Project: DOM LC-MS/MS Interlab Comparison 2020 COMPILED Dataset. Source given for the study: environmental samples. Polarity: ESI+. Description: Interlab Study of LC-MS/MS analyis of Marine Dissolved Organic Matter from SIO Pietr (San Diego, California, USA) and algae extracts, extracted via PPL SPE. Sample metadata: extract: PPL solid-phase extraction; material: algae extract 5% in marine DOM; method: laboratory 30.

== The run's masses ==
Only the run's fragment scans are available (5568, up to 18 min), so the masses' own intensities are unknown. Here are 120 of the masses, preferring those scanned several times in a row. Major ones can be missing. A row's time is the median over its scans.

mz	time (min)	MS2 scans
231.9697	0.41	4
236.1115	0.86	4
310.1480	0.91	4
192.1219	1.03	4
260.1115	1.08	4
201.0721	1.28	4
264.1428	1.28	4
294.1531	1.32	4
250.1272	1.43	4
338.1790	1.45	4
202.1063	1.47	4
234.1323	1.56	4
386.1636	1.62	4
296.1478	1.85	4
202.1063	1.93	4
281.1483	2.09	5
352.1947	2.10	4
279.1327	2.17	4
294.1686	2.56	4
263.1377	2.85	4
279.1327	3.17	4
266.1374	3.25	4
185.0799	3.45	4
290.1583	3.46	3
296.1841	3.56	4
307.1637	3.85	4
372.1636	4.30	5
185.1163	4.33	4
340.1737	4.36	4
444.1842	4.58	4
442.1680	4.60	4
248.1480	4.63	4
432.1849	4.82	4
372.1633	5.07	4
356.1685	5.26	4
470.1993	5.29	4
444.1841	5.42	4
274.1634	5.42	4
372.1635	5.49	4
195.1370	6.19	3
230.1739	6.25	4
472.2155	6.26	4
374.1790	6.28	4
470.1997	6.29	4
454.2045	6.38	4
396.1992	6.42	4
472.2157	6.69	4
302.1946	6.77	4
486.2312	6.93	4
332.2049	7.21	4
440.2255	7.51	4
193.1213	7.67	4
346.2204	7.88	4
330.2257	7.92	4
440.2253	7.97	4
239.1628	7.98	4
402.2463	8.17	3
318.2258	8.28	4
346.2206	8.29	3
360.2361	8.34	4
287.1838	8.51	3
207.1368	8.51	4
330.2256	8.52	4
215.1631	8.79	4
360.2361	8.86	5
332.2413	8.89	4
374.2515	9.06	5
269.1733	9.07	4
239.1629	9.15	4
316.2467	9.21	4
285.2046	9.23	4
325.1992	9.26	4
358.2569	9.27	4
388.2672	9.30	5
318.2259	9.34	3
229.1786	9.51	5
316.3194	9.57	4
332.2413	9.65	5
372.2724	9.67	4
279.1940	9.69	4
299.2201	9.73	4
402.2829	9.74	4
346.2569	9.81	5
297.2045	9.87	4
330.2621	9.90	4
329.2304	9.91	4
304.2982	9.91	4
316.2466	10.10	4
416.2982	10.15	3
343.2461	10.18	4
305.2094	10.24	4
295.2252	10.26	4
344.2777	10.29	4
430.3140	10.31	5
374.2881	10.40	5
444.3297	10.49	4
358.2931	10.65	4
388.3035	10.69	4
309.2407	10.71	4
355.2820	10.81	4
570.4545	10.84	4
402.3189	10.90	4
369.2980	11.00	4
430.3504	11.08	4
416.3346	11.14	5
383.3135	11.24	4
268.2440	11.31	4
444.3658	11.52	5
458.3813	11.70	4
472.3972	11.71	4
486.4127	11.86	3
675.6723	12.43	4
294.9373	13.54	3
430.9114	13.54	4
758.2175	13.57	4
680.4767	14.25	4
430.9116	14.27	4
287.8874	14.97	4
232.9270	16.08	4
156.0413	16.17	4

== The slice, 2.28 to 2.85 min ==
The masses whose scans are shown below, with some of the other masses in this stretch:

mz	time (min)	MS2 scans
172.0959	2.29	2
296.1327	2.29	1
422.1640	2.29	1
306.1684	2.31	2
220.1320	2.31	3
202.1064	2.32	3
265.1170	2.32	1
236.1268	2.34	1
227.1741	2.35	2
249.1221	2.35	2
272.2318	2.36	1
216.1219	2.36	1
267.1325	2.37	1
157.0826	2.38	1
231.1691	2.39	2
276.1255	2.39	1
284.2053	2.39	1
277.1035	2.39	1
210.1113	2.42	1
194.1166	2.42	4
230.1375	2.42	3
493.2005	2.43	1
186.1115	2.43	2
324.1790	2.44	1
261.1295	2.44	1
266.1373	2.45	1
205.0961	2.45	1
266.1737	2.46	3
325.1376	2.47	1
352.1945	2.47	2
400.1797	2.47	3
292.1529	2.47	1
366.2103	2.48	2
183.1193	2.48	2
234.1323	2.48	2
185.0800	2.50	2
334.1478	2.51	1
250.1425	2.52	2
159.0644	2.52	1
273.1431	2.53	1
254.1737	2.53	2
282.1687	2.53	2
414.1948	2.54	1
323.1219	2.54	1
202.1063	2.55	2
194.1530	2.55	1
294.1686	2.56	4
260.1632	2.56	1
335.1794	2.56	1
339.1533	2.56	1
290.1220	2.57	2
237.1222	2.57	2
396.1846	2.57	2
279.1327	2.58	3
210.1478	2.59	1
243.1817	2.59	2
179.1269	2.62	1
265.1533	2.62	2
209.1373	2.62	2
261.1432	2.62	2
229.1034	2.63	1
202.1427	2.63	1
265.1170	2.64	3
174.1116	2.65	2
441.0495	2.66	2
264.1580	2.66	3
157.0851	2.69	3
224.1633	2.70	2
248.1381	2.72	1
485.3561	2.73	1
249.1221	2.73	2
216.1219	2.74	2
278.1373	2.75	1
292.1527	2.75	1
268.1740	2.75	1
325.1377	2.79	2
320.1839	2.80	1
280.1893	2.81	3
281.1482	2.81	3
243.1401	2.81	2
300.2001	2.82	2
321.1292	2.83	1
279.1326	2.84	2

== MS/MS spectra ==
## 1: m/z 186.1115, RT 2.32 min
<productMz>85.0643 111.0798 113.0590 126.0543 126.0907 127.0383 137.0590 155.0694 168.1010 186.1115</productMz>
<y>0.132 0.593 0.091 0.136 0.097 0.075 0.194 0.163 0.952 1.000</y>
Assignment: The ion is C9H16NO3+.
Peaks: m/z 186.1115 precursor; m/z 168.1010 C9H14NO2+; m/z 155.0694 C8H11O3+; m/z 137.0590 C8H9O2+; m/z 127.0383 C6H7O3+; m/z 126.0907 C7H12NO+; m/z 126.0543 C6H8NO2+; m/z 113.0590 C6H9O2+; m/z 111.0798 C7H11O+; m/z 85.0643 C5H9O+

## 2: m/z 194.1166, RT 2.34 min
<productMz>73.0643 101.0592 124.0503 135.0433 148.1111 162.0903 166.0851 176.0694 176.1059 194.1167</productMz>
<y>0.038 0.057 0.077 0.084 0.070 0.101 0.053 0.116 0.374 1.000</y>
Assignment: The ion is C11H16NO2+.
Peaks: m/z 194.1167 precursor; m/z 176.1059 C11H14NO+; m/z 166.0851 C9H12NO2+; m/z 162.0903 C10H12NO+; m/z 148.1111 C10H14N+; m/z 135.0433 C8H7O2+; m/z 124.0503 C7H8O2+•; m/z 101.0592 C5H9O2+; m/z 73.0643 C4H9O+

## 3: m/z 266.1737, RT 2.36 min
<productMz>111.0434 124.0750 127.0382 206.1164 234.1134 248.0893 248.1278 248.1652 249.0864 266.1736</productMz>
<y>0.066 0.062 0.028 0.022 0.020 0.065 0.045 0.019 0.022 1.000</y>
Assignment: The ion is C15H24NO3+. A better scan would help confirm this.
Peaks: m/z 266.1736 precursor; m/z 206.1164 C12H16NO2+; m/z 127.0382 C6H7O3+; m/z 124.0750 C7H10NO+; m/z 111.0434 C6H7O2+

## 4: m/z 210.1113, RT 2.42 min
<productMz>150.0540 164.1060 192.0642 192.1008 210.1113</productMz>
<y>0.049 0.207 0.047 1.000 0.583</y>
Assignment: Likely formula C11H15NO3 ([M+H]+, ion C11H16NO3+).
Peaks: m/z 210.1113 precursor; m/z 192.1008 C11H14NO2+; m/z 164.1060 C10H14NO+; m/z 150.0540 C8H8NO2+

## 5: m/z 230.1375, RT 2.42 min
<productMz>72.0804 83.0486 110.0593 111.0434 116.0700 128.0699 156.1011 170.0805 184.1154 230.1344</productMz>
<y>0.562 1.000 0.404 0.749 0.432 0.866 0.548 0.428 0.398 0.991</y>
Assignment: Likely formula C11H19NO4 ([M+H]+, ion C11H20NO4+). Class: Carboxylic acids and derivatives.
Peaks: m/z 170.0805 C8H12NO3+; m/z 156.1011 C8H14NO2+; m/z 128.0699 C6H10NO2+; m/z 116.0700 C5H10NO2+; m/z 111.0434 C6H7O2+; m/z 110.0593 C6H8NO+; m/z 83.0486 C5H7O+; m/z 72.0804 C4H10N+

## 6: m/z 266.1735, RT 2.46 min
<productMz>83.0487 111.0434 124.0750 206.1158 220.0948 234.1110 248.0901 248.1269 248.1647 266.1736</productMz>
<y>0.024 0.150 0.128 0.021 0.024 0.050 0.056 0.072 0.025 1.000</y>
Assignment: The ion is C15H24NO3+. A better scan would help confirm this.
Peaks: m/z 266.1736 precursor; m/z 206.1158 C12H16NO2+; m/z 124.0750 C7H10NO+; m/z 111.0434 C6H7O2+; m/z 83.0487 C5H7O+

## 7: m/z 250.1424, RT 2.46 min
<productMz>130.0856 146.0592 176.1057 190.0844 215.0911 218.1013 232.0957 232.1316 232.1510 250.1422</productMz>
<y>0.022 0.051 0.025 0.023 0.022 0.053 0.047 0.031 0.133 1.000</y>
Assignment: Tentative composition C14H20NO3+.

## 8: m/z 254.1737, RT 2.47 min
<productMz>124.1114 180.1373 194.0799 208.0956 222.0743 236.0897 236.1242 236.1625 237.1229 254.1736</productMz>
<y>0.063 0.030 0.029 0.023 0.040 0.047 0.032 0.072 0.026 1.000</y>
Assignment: Likely formula C14H23NO3 ([M+H]+, ion C14H24NO3+).
Peaks: m/z 254.1736 precursor; m/z 236.1625 C14H22NO2+; m/z 180.1373 C11H18NO+; m/z 124.1114 C8H14N+

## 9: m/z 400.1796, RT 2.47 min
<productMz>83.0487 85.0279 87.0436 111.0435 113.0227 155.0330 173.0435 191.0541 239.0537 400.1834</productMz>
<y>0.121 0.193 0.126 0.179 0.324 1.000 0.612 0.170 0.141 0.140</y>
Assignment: Likely formula C15H26O11 ([M+NH4]+, ion C15H30NO11+). Class: Organooxygen compounds.
Peaks: m/z 400.1834 precursor; m/z 191.0541 C7H11O6+; m/z 173.0435 C7H9O5+; m/z 155.0330 C7H7O4+; m/z 113.0227 C5H5O3+; m/z 111.0435 C6H7O2+; m/z 87.0436 C4H7O2+; m/z 85.0279 C4H5O2+; m/z 83.0487 C5H7O+

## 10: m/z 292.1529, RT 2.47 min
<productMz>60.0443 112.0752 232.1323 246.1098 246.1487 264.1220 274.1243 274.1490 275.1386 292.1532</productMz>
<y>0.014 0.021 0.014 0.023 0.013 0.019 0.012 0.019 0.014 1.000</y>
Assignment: Likely formula C16H21NO4 ([M+H]+, ion C16H22NO4+).
Peaks: m/z 292.1532 precursor; m/z 264.1220 C14H18NO4+; m/z 232.1323 C14H18NO2+; m/z 112.0752 C6H10NO+; m/z 60.0443 C2H6NO+

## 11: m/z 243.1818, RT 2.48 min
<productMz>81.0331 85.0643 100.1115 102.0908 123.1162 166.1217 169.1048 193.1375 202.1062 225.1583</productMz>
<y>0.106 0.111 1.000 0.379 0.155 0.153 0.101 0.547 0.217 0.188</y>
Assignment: Low-mass fragments fit 166.1217 C10H16NO+, 123.1162 C9H15+, 102.0908 C5H12NO+, 100.1115 C6H14N+. No confident formula. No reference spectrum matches.

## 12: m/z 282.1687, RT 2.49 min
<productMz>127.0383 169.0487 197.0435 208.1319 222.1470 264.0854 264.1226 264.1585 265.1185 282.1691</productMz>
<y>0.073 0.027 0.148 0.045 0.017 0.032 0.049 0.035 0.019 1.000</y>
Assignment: Likely formula C15H23NO4 ([M+H]+, ion C15H24NO4+).

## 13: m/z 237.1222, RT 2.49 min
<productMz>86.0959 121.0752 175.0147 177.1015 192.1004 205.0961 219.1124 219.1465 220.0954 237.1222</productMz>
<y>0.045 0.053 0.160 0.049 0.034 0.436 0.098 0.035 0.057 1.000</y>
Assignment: Likely formula C12H16N2O3 ([M+H]+, ion C12H17N2O3+).
Peaks: m/z 237.1222 precursor; m/z 220.0954 C12H14NO3+; m/z 219.1124 C12H15N2O2+; m/z 205.0961 C11H13N2O2+; m/z 192.1004 C11H14NO2+; m/z 177.1015 C10H13N2O+; m/z 121.0752 C7H9N2+; m/z 86.0959 C5H12N+

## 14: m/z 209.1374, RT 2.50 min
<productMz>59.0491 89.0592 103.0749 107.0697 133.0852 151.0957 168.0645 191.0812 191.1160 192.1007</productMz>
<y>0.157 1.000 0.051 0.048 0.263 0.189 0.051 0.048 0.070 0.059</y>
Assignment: Likely formula C9H20O5 ([M+H]+, ion C9H21O5+). Class: Organooxygen compounds.
Possible structures for C9H20O5 [M+H]+ (probability): 2-[2-[2-(2-hydroxyethoxy)ethoxy]ethoxy]propan-1-ol, CC(CO)OCCOCCOCCO (in silico) 0.05; 1-[2-[2-(2-hydroxyethoxy)ethoxy]ethoxy]propan-1-ol, CCC(O)OCCOCCOCCO 0.05; 3-[2-[2-(2-hydroxyethoxy)ethoxy]ethoxy]propan-1-ol, OCCCOCCOCCOCCO (in silico) 0.03; not listed 0.87
Peaks: m/z 151.0957 C6H15O4+; m/z 133.0852 C6H13O3+; m/z 107.0697 C4H11O3+; m/z 103.0749 C5H11O2+; m/z 89.0592 C4H9O2+; m/z 59.0491 C3H7O+

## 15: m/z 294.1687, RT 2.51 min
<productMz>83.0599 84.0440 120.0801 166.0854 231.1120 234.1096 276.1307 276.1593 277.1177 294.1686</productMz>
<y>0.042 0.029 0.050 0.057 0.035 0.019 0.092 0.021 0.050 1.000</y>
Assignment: The ion is C16H24NO4+. A better scan would help confirm this.

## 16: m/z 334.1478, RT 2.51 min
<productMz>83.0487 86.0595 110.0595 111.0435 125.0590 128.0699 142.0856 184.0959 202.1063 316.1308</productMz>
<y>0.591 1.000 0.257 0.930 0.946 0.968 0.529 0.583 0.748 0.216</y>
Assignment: The ion is C14H24NO8+.
Peaks: m/z 202.1063 C9H16NO4+; m/z 184.0959 C9H14NO3+; m/z 125.0590 C7H9O2+; m/z 111.0435 C6H7O2+; m/z 83.0487 C5H7O+

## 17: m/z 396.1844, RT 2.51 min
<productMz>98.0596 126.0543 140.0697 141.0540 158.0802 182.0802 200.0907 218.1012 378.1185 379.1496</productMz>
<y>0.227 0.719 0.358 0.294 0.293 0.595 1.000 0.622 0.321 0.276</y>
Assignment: Likely formula C16H29NO10 ([M+H]+, ion C16H30NO10+). Class: Organooxygen compounds.
Peaks: m/z 218.1012 C9H16NO5+; m/z 200.0907 C9H14NO4+; m/z 182.0802 C9H12NO3+; m/z 158.0802 C7H12NO3+; m/z 141.0540 C7H9O3+; m/z 140.0697 C7H10NO2+; m/z 126.0543 C6H8NO2+; m/z 98.0596 C5H8NO+

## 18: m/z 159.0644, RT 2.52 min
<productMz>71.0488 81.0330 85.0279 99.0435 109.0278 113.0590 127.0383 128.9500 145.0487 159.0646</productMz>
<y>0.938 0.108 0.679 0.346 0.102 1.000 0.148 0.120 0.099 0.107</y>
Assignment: Likely formula C7H10O4 ([M+H]+, ion C7H11O4+).
Peaks: m/z 159.0646 precursor; m/z 145.0487 C6H9O4+; m/z 127.0383 C6H7O3+; m/z 113.0590 C6H9O2+; m/z 109.0278 C6H5O2+; m/z 99.0435 C5H7O2+; m/z 85.0279 C4H5O2+; m/z 81.0330 C5H5O+; m/z 71.0488 C4H7O+

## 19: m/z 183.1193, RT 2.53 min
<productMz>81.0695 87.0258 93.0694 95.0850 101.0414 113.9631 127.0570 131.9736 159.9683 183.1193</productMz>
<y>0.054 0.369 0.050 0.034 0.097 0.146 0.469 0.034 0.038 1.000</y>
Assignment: Tentative composition C11H19S+.
Peaks: m/z 183.1193 precursor; m/z 127.0570 C7H11S+; m/z 101.0414 C5H9S+; m/z 95.0850 C7H11+; m/z 93.0694 C7H9+; m/z 87.0258 C4H7S+; m/z 81.0695 C6H9+

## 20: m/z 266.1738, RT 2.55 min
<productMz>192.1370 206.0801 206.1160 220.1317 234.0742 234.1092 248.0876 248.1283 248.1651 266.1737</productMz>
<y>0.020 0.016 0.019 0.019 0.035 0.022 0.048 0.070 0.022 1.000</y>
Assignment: Tentative composition C15H24NO3+. A better scan would help confirm this.

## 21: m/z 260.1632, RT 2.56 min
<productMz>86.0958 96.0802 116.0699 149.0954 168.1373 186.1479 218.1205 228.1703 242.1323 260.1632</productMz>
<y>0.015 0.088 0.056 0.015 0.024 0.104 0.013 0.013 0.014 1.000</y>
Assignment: The ion is C16H22NO2+.
Peaks: m/z 260.1632 precursor; m/z 168.1373 C10H18NO+; m/z 149.0954 C10H13O+; m/z 116.0699 C5H10NO2+; m/z 96.0802 C6H10N+; m/z 86.0958 C5H12N+

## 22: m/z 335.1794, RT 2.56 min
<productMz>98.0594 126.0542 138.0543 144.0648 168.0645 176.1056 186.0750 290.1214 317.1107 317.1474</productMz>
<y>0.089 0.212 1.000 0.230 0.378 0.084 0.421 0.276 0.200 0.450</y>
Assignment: Tentative composition C14H27N2O7+. Class: Organooxygen compounds.
Peaks: m/z 290.1214 C12H20NO7+; m/z 186.0750 C8H12NO4+; m/z 176.1056 C11H14NO+; m/z 168.0645 C8H10NO3+; m/z 144.0648 C6H10NO3+; m/z 138.0543 C7H8NO2+; m/z 126.0542 C6H8NO2+; m/z 98.0594 C5H8NO+

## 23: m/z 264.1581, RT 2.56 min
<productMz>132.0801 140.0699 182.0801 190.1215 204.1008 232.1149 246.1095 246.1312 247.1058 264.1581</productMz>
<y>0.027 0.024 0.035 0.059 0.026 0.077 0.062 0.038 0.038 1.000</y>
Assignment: Likely formula C15H21NO3 ([M+H]+, ion C15H22NO3+).
Peaks: m/z 264.1581 precursor; m/z 204.1008 C12H14NO2+; m/z 190.1215 C12H16NO+; m/z 182.0801 C9H12NO3+; m/z 140.0699 C7H10NO2+; m/z 132.0801 C9H10N+

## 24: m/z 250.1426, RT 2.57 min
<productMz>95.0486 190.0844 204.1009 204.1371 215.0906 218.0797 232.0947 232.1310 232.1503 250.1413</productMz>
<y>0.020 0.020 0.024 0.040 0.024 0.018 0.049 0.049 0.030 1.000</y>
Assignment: The ion is C14H20NO3+.
Peaks: m/z 250.1413 precursor; m/z 232.1310 C14H18NO2+; m/z 204.1371 C13H18NO+; m/z 204.1009 C12H14NO2+; m/z 190.0844 C11H12NO2+; m/z 95.0486 C6H7O+

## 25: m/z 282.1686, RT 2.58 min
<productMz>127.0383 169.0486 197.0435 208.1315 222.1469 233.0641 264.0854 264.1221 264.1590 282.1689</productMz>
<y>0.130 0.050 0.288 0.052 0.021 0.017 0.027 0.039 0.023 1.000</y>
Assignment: Likely formula C15H23NO4 ([M+H]+, ion C15H24NO4+).

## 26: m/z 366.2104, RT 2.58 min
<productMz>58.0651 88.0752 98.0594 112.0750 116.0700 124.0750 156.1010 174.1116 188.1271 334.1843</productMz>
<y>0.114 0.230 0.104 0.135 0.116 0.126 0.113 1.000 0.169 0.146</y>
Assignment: [M+H]+ of C16H31NO8; a weak lead is COC1C(C)OC(OC2C(C)OC(O)C(O)C2N(C)C)C(OC)C1O or something close to it. Class: Organooxygen compounds.
Peaks: m/z 334.1843 C15H28NO7+; m/z 188.1271 C9H18NO3+; m/z 174.1116 C8H16NO3+; m/z 156.1010 C8H14NO2+; m/z 124.0750 C7H10NO+; m/z 116.0700 C5H10NO2+; m/z 112.0750 C6H10NO+; m/z 98.0594 C5H8NO+; m/z 88.0752 C4H10NO+; m/z 58.0651 C3H8N+

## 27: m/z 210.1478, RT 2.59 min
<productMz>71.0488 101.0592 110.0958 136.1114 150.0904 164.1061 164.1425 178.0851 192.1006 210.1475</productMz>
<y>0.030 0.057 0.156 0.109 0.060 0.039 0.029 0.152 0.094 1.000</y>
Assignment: The ion is C12H20NO2+.
Peaks: m/z 210.1475 precursor; m/z 164.1425 C11H18N+; m/z 164.1061 C10H14NO+; m/z 150.0904 C9H12NO+; m/z 136.1114 C9H14N+; m/z 110.0958 C7H12N+; m/z 101.0592 C5H9O2+; m/z 71.0488 C4H7O+

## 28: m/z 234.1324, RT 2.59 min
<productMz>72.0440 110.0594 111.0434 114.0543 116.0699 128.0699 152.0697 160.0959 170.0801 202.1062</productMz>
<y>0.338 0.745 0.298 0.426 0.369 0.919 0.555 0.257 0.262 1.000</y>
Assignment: [M+H]+ of C10H19NO5; a weak lead is N-(4-hydroxy-5,6-dimethoxy-2-methyloxan-3-yl)acetamide, COC1OC(C)C(NC(C)=O)C(O)C1OC or something close to it. Class: Organooxygen compounds.
Peaks: m/z 202.1062 C9H16NO4+; m/z 170.0801 C8H12NO3+; m/z 160.0959 C7H14NO3+; m/z 152.0697 C8H10NO2+; m/z 128.0699 C6H10NO2+; m/z 116.0699 C5H10NO2+; m/z 114.0543 C5H8NO2+; m/z 111.0434 C6H7O2+; m/z 110.0594 C6H8NO+; m/z 72.0440 C3H6NO+

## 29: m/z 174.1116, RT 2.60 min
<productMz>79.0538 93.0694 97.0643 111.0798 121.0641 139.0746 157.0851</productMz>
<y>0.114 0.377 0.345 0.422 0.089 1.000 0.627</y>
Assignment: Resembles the [M+NH4]+ spectrum of gamma-Octanolactone (CCCCC1CCC(=O)O1, m/z 160.1332); the precursor differs by +O -H2. That gives C8H12O3 ([M+NH4]+). Reads as CH2 oxidized to a carbonyl. The formula is firmer than the structure.
Peaks: m/z 157.0851 C8H13O3+; m/z 139.0746 C8H11O2+; m/z 121.0641 C8H9O+; m/z 111.0798 C7H11O+; m/z 97.0643 C6H9O+; m/z 79.0538 C6H7+

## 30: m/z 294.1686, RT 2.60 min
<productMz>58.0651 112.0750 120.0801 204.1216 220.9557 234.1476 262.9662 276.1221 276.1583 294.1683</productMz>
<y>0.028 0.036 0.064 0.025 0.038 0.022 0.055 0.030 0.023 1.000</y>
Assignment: Tentative composition C16H24NO4+.
Peaks: m/z 294.1683 precursor; m/z 276.1583 C16H22NO3+; m/z 234.1476 C14H20NO2+; m/z 204.1216 C9H18NO4+; m/z 120.0801 C8H10N+; m/z 112.0750 C6H10NO+; m/z 58.0651 C3H8N+

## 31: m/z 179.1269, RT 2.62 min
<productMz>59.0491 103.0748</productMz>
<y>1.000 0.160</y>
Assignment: Likely formula C8H18O4 ([M+H]+, ion C8H19O4+). Class: Organooxygen compounds.
Peaks: m/z 103.0748 C5H11O2+; m/z 59.0491 C3H7O+

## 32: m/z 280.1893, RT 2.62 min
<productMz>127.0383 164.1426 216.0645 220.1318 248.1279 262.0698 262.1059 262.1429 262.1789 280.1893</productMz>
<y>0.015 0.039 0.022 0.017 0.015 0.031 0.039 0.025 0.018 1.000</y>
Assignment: Tentative composition C16H26NO3+. A better scan would help confirm this.

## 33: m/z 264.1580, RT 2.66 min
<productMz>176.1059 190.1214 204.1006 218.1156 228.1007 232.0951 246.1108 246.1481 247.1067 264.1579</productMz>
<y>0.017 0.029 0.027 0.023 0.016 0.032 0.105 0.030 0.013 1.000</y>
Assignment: Tentative composition C15H22NO3+.

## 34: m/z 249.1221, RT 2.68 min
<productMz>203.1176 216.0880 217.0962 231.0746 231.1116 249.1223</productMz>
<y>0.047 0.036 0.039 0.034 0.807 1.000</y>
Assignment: Likely formula C13H16N2O3 ([M+H]+, ion C13H17N2O3+).
Possible structures for C13H16N2O3 [M+H]+ (probability): Cc1c(N)c(O)c2c(C)c3n(c2c1O)CCC3O 0.05; Cc1c(CO)c2c(n1C)C(=O)C=C(N(C)C)C2=O 0.05; CC1=C(N2CC2)C(=O)C(CCO)=C(N2CC2)C1=O 0.03; not listed 0.87
Peaks: m/z 249.1223 precursor; m/z 231.1116 C13H15N2O2+; m/z 217.0962 C12H13N2O2+; m/z 203.1176 C12H15N2O+

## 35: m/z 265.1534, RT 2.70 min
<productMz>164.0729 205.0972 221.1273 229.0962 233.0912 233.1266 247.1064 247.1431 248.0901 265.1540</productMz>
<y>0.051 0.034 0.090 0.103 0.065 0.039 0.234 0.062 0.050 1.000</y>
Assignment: Tentative composition C14H21N2O3+.

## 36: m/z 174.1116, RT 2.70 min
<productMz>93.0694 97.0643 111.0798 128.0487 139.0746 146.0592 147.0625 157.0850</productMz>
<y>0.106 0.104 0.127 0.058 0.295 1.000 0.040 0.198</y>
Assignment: Likely formula C8H12O3 ([M+NH4]+, ion C8H16NO3+).

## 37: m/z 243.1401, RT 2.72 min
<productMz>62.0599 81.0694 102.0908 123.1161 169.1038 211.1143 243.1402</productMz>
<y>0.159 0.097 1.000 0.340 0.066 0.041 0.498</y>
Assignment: Low-mass fragments fit 123.1161 C9H15+, 81.0694 C6H9+. No confident formula. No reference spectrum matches.

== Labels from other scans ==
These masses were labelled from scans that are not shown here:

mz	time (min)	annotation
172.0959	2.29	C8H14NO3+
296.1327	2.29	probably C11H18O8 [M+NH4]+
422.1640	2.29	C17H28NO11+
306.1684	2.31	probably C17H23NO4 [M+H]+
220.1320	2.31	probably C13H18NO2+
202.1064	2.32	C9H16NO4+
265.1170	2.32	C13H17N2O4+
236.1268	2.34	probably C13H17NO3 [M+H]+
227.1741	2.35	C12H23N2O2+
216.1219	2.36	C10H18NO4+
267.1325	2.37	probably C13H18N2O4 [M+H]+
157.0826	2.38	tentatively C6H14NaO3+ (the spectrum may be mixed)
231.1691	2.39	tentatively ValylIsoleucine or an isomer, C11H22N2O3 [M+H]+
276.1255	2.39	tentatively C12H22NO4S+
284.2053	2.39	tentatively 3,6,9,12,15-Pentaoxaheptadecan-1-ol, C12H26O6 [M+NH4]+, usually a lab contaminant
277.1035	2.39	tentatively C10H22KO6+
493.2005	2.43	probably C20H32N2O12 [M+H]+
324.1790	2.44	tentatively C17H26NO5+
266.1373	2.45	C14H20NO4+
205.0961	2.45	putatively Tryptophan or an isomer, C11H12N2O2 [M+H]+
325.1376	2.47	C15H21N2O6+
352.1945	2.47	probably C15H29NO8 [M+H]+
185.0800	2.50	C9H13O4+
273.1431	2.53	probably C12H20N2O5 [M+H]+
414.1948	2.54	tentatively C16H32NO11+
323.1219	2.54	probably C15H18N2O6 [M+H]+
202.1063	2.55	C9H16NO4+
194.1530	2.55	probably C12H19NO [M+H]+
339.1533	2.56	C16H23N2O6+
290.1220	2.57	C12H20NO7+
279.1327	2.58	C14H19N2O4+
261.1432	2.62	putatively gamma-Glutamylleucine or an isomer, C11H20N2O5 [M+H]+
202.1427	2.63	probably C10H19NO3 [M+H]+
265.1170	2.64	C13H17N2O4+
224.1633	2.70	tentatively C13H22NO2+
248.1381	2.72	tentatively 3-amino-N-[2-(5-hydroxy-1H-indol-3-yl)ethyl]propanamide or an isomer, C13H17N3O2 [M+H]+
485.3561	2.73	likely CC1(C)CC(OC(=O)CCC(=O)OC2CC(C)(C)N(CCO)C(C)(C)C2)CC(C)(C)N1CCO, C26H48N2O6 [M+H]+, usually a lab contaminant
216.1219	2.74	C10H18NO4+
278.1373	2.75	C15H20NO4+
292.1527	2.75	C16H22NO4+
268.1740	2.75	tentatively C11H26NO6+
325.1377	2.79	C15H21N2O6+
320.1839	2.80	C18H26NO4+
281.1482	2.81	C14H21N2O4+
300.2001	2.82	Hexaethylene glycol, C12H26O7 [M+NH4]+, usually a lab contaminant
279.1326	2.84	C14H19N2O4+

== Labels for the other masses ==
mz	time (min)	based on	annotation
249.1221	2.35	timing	probably [M+H-H2O]+ of the molecule that gives 267.1325 (C13H18N2O4)
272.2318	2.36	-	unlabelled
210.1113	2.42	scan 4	probably C11H15NO3 [M+H]+
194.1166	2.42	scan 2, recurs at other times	C11H16NO2+ (perhaps background, or a peak's tail)
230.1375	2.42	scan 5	probably C11H19NO4 [M+H]+
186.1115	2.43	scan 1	C9H16NO3+
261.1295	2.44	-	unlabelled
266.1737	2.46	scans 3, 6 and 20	probably C15H24NO3+
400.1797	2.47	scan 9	probably C15H26O11 [M+NH4]+
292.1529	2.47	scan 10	probably C16H21NO4 [M+H]+
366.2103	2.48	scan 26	tentatively COC1C(C)OC(OC2C(C)OC(O)C(O)C2N(C)C)C(OC)C1O or an isomer, C16H31NO8 [M+H]+
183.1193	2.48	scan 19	tentatively C11H19S+
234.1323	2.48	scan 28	tentatively N-(4-hydroxy-5,6-dimethoxy-2-methyloxan-3-yl)acetamide or an isomer, C10H19NO5 [M+H]+
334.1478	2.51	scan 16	C14H24NO8+
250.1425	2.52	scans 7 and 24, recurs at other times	tentatively C14H20NO3+ (perhaps background, or a peak's tail)
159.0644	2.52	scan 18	probably C7H10O4 [M+H]+
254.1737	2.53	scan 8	probably C14H23NO3 [M+H]+
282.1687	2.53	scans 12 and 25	probably C15H23NO4 [M+H]+
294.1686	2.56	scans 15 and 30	probably C16H24NO4+
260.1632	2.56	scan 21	C16H22NO2+
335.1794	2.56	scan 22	tentatively C14H27N2O7+
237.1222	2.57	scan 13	probably C12H16N2O3 [M+H]+
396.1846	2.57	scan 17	probably C16H29NO10 [M+H]+
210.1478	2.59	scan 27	C12H20NO2+
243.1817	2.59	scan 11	unlabelled
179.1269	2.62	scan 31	probably C8H18O4 [M+H]+
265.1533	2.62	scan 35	tentatively C14H21N2O3+
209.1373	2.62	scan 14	probably C9H20O5 [M+H]+
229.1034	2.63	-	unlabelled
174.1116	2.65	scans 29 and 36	probably C8H12O3 [M+NH4]+
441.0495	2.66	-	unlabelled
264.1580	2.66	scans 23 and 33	probably C15H21NO3 [M+H]+
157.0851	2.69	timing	probably [M+H]+ of the molecule that gives 174.1116 (C8H12O3)
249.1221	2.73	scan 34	probably C13H16N2O3 [M+H]+
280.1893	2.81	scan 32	tentatively C16H26NO3+
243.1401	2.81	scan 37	unlabelled
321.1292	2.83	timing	probably [M+K]+ of the molecule that gives 300.2001 (Hexaethylene glycol), usually a lab contaminant

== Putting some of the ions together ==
- At 2.37 min, 2 masses probably come from one molecule, C13H18N2O4: 267.1325 [M+H]+ and 249.1221 [M+H-H2O]+.
- At 2.65 min, 2 masses probably come from one molecule, C8H12O3: 174.1116 [M+NH4]+ and 157.0851 [M+H]+.
- At 2.82 min, 2 masses probably come from one molecule, Hexaethylene glycol (C12H26O7), usually a lab contaminant: 300.2001 [M+NH4]+ and 321.1292 [M+K]+.